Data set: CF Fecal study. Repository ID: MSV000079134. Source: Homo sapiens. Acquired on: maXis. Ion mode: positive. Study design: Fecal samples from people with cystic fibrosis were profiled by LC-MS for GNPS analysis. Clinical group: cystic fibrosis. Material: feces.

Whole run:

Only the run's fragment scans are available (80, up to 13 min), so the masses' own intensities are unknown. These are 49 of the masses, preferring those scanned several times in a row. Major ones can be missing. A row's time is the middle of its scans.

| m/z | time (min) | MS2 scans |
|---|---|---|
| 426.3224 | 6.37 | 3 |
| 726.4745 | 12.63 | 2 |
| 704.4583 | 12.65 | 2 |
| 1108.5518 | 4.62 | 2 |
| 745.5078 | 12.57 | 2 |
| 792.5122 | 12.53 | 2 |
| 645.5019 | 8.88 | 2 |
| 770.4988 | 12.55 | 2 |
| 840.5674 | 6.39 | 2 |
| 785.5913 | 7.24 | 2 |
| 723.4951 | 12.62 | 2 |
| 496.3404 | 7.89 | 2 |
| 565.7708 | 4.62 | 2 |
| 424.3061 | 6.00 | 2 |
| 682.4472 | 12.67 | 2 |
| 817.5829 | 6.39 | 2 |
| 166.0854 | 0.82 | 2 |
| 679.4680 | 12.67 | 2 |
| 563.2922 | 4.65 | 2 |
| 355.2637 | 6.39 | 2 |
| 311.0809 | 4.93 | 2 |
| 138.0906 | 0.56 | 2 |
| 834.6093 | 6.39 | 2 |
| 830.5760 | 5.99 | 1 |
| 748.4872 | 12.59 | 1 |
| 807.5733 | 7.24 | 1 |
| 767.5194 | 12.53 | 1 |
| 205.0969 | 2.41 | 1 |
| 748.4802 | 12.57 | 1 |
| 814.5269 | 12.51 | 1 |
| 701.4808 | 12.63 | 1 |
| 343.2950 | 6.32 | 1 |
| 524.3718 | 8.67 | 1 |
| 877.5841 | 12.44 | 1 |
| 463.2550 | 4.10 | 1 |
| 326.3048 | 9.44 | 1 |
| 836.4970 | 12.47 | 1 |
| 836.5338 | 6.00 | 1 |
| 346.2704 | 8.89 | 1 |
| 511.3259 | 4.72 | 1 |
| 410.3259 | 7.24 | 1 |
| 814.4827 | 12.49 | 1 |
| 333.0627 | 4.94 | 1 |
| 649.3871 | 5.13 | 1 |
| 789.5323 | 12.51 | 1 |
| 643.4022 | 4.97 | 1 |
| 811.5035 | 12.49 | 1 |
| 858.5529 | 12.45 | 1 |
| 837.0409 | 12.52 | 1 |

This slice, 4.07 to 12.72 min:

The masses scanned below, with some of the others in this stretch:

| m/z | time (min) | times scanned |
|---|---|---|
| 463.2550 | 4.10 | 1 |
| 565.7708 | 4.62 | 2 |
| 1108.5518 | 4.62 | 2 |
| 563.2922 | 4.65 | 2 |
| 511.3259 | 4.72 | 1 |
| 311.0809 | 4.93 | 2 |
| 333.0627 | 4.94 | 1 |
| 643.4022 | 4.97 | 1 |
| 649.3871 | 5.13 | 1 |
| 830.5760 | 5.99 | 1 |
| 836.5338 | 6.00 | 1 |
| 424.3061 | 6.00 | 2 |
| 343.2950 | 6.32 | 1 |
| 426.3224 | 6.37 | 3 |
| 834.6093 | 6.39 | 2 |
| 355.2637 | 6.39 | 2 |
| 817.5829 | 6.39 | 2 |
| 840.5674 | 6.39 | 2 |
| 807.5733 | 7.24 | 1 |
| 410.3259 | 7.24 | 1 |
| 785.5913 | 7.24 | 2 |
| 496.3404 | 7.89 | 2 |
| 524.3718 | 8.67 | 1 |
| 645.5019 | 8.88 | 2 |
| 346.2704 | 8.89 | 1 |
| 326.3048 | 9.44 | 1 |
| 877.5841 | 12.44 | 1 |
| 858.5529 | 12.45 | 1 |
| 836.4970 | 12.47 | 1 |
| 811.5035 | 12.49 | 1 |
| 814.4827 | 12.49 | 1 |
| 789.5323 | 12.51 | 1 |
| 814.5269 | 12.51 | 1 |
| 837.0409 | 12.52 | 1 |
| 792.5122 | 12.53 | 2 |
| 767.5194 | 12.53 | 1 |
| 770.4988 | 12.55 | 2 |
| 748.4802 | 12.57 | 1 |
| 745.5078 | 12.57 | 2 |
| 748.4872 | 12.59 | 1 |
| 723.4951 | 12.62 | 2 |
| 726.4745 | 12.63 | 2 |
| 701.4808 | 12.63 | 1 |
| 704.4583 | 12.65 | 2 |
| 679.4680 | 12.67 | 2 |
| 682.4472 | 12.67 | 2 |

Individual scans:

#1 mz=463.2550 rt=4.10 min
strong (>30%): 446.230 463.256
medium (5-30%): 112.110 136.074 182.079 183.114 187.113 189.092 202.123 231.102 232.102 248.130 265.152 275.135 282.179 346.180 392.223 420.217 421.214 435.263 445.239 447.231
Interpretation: Likely formula C23H34N4O6 ([M+H]+, ion C23H35N4O6+). Confidence 0.77.
Fragment ions:
- 189.092 = C12H13O2+
- 202.123 = C13H16NO+
- 231.102 = C14H15O3+
- 248.130 = C17H16N2+•
- 275.135 = C10H19N4O5+
- 282.179 = C14H24N3O3+
- 446.230 = C23H32N3O6+ loss of NH3
- 463.256 = C23H35N4O6+ (precursor)

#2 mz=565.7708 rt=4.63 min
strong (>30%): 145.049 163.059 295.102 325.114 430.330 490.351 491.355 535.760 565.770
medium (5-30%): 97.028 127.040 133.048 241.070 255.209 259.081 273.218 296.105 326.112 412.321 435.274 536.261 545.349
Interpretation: Precursor loses CH2O to 535.760. Formula: undetermined. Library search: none.

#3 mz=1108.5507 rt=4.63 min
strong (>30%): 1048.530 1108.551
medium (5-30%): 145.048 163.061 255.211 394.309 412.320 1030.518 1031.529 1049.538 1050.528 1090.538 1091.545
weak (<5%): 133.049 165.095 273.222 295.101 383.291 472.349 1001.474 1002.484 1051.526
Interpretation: Precursor loses H2O to 1090.538, C2H4O2 to 1048.530. Formula: undetermined. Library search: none.

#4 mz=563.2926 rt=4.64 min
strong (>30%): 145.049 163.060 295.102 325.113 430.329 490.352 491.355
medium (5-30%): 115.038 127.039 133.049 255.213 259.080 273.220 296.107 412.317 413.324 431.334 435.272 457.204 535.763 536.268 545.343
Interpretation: By mass alone: 115.038 C5H7O3+. Formula: undetermined. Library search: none.

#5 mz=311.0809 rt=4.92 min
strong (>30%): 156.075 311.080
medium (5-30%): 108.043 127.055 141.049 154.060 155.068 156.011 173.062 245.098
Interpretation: [M+H]+ of C12H14N4O4S, probably Sulfadimethoxine, COc1cc(NS(=O)(=O)c2ccc(N)cc2)nc(OC)n1. Confidence 0.76. Likely class: Benzene and substituted derivatives.
Fragment ions:
- 108.043 = C6H6NO+
- 127.055 = C10H7+
- 154.060 = C6H8N3O2+ (*Nc1cc(OC)nc(OC)n1)
- 156.011 = C6H6NO2S+ (*S(=O)(=O)c1ccc(N)cc1)
- 311.080 = C12H15N4O4S+ (precursor)
Possible structures for C12H14N4O4S [M+H]+ (probability):
- Sulfadimethoxine, COc1cc(NS(=O)(=O)c2ccc(N)cc2)nc(OC)n1, p=76%
- sulphamoprine, COc1cc(OC)nc(NS(=O)(=O)c2ccc(N)cc2)n1, p=9%
- Sulfadoxine, COc1ncnc(NS(=O)(=O)c2ccc(N)cc2)c1OC, p=5%
- other, p=10%

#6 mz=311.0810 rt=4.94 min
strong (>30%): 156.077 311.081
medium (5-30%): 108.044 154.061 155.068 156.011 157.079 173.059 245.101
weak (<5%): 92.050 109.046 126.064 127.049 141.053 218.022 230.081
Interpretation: [M+H]+ of C12H14N4O4S, probably Sulfadimethoxine, COc1cc(NS(=O)(=O)c2ccc(N)cc2)nc(OC)n1. Confidence 0.78. Likely class: Benzene and substituted derivatives.
Fragment ions:
- 92.050 = C6H6N+ (*c1ccc(N)cc1)
- 108.044 = C6H6NO+
- 127.049 = C5H7N2O2+
- 154.061 = C6H8N3O2+ (*Nc1cc(OC)nc(OC)n1)
- 155.068 = C6H9N3O2+•
- 156.011 = C6H6NO2S+ (*S(=O)(=O)c1ccc(N)cc1)
- 156.077 = C6H10N3O2+ (*Nc1cc(OC)nc(OC)n1)
- 218.022 = C6H8N3O4S+ (*S(=O)(=O)Nc1cc(OC)nc(OC)n1)
- 311.081 = C12H15N4O4S+ (precursor)
Possible structures for C12H14N4O4S [M+H]+ (probability):
- Sulfadimethoxine, COc1cc(NS(=O)(=O)c2ccc(N)cc2)nc(OC)n1, p=78%
- sulphamoprine, COc1cc(OC)nc(NS(=O)(=O)c2ccc(N)cc2)n1, p=9%
- Sulfadoxine, COc1ncnc(NS(=O)(=O)c2ccc(N)cc2)c1OC, p=5%
- other, p=8%

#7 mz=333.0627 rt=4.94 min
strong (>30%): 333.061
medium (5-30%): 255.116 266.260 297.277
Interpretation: Elutes with scan 5, and together they fit one molecule, C12H14N4O4S, as [M+H]+ there and [M+Na]+ here. So this ion is probably C12H14N4NaO4S+.

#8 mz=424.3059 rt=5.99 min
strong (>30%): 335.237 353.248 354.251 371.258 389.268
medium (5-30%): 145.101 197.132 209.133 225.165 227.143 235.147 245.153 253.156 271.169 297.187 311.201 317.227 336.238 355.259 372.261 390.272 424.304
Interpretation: Tentatively 7-Ketodeoxycholic acid, CC(CCC(=O)O)C1CCC2C3C(=O)CC4CC(O)CCC4(C)C3CC(O)C12C (C24H38O5, [M+NH4]+). Confidence 0.65. Likely class: Steroids and steroid derivatives.
Fragment ions:
- 145.101 = C11H13+
- 197.132 = C15H17+
- 209.133 = C16H17+
- 227.143 = C16H19O+
- 311.201 = C21H27O2+
- 335.237 = C24H31O+
- 353.248 = C24H33O2+
- 371.258 = C24H35O3+ loss of 2 H2O + NH3
- 389.268 = C24H37O4+ loss of H2O + NH3
- 424.304 = C24H42NO5+ (precursor)
Possible structures for C24H38O5 [M+NH4]+ (probability):
- 7-Ketodeoxycholic acid, CC(CCC(=O)O)C1CCC2C3C(=O)CC4CC(O)CCC4(C)C3CC(O)C12C, p=65%
- other, p=35%

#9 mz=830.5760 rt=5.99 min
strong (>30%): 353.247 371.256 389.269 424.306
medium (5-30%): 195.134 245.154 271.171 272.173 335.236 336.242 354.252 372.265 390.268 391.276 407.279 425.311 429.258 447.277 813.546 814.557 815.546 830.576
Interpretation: Elutes with scan 8, and together they fit one molecule, C24H38O5, as [M+NH4]+ there and [2M+NH4]+ here. Tentatively 7-Ketodeoxycholic acid, CC(CCC(=O)O)C1CCC2C3C(=O)CC4CC(O)CCC4(C)C3CC(O)C12C (C24H38O5, [2M+NH4]+). This ion alone may not settle the call. Confidence 0.61.
Fragment ions:
- 245.154 = C16H21O2+
- 335.236 = C24H31O+
- 353.247 = C24H33O2+
- 371.256 = C24H35O3+
- 372.265 = C24H36O3+•
- 389.269 = C24H37O4+
- 407.279 = C24H39O5+
- 424.306 = C24H42NO5+
- 429.258 = C33H33+
- 813.546 = C48H77O10+ loss of NH3
- 830.576 = C48H80NO10+ (precursor)

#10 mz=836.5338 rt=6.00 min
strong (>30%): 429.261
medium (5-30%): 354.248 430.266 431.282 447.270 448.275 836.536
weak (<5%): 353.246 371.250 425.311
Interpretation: Ion formula probably C48H76NaO10+. The selected precursor is its M+1 isotope peak. Confidence 0.62.

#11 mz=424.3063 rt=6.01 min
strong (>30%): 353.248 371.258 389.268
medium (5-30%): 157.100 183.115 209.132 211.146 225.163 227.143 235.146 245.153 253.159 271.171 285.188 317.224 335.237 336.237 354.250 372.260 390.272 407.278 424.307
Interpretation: Tentatively 7-Ketodeoxycholic acid, CC(CCC(=O)O)C1CCC2C3C(=O)CC4CC(O)CCC4(C)C3CC(O)C12C (C24H38O5, [M+NH4]+). Confidence 0.65. Likely class: Steroids and steroid derivatives.
Fragment ions:
- 209.132 = C16H17+
- 225.163 = C17H21+
- 227.143 = C16H19O+
- 335.237 = C24H31O+
- 353.248 = C24H33O2+
- 371.258 = C24H35O3+ loss of 2 H2O + NH3
- 389.268 = C24H37O4+ loss of H2O + NH3
- 407.278 = C24H39O5+ loss of NH3
- 424.307 = C24H42NO5+ (precursor)
Possible structures for C24H38O5 [M+NH4]+ (probability):
- 7-Ketodeoxycholic acid, CC(CCC(=O)O)C1CCC2C3C(=O)CC4CC(O)CCC4(C)C3CC(O)C12C, p=65%
- other, p=35%

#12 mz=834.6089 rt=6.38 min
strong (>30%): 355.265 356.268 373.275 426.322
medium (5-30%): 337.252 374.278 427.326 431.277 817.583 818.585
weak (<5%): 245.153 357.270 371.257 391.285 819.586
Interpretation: Ion formula C48H84NO10+; adduct and structure open.

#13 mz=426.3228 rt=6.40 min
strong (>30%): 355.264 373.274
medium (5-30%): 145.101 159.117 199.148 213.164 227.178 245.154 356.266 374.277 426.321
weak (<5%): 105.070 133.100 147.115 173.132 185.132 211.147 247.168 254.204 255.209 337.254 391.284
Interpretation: Putatively cholic acid (C24H40O5, [M+NH4]+): CC(CCC(=O)O)C1CCC2C3C(O)CC4CC(O)CCC4(C)C3CC(O)C12C.
Fragment ions:
- 105.070 = C8H9+
- 133.100 = C10H13+
- 145.101 = C11H13+
- 159.117 = C12H15+
- 173.132 = C13H17+
- 185.132 = C14H17+
- 199.148 = C15H19+
- 213.164 = C16H21+
- 227.178 = C17H23+
- 337.254 = C24H33O+
- 355.264 = C24H35O2+
- 373.274 = C24H37O3+ loss of 2 H2O + NH3
- 391.284 = C24H39O4+ loss of H2O + NH3
- 426.321 = C24H44NO5+ (precursor)

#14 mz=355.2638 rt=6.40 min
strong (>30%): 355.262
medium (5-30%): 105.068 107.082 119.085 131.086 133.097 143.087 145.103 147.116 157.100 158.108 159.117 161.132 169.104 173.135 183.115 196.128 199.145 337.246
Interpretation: Ion formula C24H35O2+; adduct and structure open.

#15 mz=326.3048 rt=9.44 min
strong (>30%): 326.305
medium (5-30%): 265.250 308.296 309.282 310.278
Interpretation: Ion formula C20H40NO2+; adduct and structure open.

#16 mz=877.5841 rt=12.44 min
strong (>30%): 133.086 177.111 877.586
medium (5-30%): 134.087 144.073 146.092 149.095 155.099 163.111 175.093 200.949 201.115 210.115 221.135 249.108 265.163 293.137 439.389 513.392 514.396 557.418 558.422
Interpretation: By mass alone: 146.092 C5H12N3O2+. Formula: undetermined. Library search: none.

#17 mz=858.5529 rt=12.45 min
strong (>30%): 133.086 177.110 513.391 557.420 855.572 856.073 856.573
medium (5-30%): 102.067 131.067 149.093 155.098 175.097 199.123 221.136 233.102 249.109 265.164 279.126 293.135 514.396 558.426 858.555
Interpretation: By mass alone: 133.086 C6H13O3+. Commonly read as 133.086 (polyethylene glycol unit), though other structures fit. Formula: undetermined. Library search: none.

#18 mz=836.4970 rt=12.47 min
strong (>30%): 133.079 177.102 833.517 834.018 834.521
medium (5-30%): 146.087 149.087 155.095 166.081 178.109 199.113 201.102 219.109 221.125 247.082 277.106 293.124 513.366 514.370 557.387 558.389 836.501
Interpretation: Formula: undetermined. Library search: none.

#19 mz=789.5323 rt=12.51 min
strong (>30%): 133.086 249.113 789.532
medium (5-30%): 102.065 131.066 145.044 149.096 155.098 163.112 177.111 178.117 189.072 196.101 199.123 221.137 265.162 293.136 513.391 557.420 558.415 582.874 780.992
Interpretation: By mass alone: 149.096 C10H13O+, 133.086 C6H13O3+, 102.065 C3H8N3O+. Commonly read as 133.086 (polyethylene glycol unit), though other structures fit. Formula: undetermined. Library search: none.

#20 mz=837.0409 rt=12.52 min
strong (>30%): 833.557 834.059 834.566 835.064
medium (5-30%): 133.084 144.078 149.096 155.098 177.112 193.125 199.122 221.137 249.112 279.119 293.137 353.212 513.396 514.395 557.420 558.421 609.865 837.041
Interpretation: Formula: undetermined. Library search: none.

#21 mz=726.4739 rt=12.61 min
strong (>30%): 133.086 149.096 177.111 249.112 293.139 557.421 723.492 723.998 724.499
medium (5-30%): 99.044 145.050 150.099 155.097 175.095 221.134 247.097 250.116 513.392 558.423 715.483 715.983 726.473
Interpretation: By mass alone: 149.096 C10H13O+, 133.086 C6H13O3+, 99.044 C5H7O2+. Commonly read as 133.086 (polyethylene glycol unit), though other structures fit. Formula: undetermined. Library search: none.

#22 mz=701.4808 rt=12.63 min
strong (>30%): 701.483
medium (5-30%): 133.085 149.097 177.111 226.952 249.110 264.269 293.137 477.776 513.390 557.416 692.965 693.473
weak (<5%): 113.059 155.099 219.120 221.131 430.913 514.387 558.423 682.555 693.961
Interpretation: By mass alone: 149.097 C10H13O+. Formula: undetermined. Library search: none.

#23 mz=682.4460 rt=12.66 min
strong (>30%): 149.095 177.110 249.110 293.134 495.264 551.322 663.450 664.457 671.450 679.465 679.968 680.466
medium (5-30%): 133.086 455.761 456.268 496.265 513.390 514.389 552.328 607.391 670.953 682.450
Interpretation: Ion formula probably C44H60NO5+. This spectrum alone may not be enough to confirm it. Much of the strong signal is not assigned to this ion.

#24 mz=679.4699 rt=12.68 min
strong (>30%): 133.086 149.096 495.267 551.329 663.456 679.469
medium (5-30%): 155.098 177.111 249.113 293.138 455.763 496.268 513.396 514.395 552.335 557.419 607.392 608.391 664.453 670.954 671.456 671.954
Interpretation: By mass alone: 149.096 C10H13O+, 133.086 C6H13O3+. Commonly read as 133.086 (polyethylene glycol unit), though other structures fit. Formula: undetermined. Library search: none.

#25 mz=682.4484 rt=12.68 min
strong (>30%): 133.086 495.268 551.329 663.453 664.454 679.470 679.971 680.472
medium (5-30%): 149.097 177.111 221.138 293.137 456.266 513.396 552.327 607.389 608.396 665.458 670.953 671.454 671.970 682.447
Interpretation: Ion formula probably C44H60NO5+. This spectrum alone may not be enough to confirm it. Much of the strong signal is not assigned to this ion.

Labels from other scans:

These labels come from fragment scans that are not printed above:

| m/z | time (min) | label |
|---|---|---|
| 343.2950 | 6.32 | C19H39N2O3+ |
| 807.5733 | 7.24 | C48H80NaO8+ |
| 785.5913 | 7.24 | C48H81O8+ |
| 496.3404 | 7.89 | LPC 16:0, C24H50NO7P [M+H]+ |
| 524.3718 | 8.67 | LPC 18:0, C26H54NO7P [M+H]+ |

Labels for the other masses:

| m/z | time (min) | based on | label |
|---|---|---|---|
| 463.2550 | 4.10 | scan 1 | probably C23H34N4O6 [M+H]+ |
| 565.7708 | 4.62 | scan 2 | unknown |
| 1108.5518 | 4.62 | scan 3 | unknown |
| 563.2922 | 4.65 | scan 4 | unknown |
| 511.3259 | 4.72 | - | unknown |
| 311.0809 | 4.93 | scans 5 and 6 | likely Sulfadimethoxine, C12H14N4O4S [M+H]+, often an added standard |
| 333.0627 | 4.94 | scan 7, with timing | probably [M+Na]+ of the molecule that gives 311.0809 (likely Sulfadimethoxine), often an added standard |
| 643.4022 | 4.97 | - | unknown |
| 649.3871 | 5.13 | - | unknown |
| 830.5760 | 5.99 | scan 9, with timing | probably [2M+NH4]+ of the molecule that gives 424.3061 (tentatively 7-Ketodeoxycholic acid) |
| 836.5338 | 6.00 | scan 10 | perhaps an isotope peak of C48H76NaO10+ |
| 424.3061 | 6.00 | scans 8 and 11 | tentatively 7-Ketodeoxycholic acid, C24H38O5 [M+NH4]+ |
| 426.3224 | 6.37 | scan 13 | putatively cholic acid, C24H40O5 [M+NH4]+ |
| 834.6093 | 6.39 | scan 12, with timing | probably [2M+NH4]+ of the molecule that gives 426.3224 (putatively cholic acid) |
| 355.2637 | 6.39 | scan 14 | probably C24H35O2+ |
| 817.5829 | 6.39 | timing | probably [2M+H]+ of the molecule that gives 426.3224 (putatively cholic acid) |
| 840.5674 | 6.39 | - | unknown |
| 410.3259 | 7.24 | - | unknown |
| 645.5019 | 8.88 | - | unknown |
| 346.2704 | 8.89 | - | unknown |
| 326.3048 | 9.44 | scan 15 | probably C20H40NO2+ |
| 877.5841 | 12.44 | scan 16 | unknown |
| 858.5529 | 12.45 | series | likely an ethoxylated polymer, one of a series with steps of C2H4O |
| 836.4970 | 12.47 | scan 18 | unknown |
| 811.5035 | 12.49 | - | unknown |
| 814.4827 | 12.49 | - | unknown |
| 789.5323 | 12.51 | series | likely an ethoxylated polymer, one of a series with steps of C2H4O |
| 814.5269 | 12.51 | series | likely an ethoxylated polymer, one of a series with steps of C2H4O |
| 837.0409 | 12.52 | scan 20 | unknown |
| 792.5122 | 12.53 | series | likely an ethoxylated polymer, one of a series with steps of C2H4O |
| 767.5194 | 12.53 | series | likely an ethoxylated polymer, one of a series with steps of C2H4O |
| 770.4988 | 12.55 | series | likely an ethoxylated polymer, one of a series with steps of C2H4O |
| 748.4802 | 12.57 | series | likely an ethoxylated polymer, one of a series with steps of C2H4O |
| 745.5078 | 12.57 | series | likely an ethoxylated polymer, one of a series with steps of C2H4O |
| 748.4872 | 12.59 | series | likely an ethoxylated polymer, one of a series with steps of C2H4O |
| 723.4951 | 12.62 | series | likely an ethoxylated polymer, one of a series with steps of C2H4O |
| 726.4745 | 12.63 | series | likely an ethoxylated polymer, one of a series with steps of C2H4O |
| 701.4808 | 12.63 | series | likely an ethoxylated polymer, one of a series with steps of C2H4O |
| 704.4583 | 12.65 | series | likely an ethoxylated polymer, one of a series with steps of C2H4O |
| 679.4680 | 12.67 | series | likely an ethoxylated polymer, one of a series with steps of C2H4O |
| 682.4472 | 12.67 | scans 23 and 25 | tentatively C44H60NO5+ (the spectrum may be mixed), in a PEG-type series, so probably a contaminant |

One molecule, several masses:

- At 4.93 min, 2 masses probably come from one molecule, likely Sulfadimethoxine (C12H14N4O4S), often an added standard: 311.0809 [M+H]+ and 333.0627 [M+Na]+.
- At 6.00 min, 2 masses probably come from one molecule, tentatively 7-Ketodeoxycholic acid (C24H38O5): 424.3061 [M+NH4]+ and 830.5760 [2M+NH4]+.
- At 6.37 min, 3 masses probably come from one molecule, putatively cholic acid (C24H40O5): 426.3224 [M+NH4]+, 817.5829 [2M+H]+ and 834.6093 [2M+NH4]+.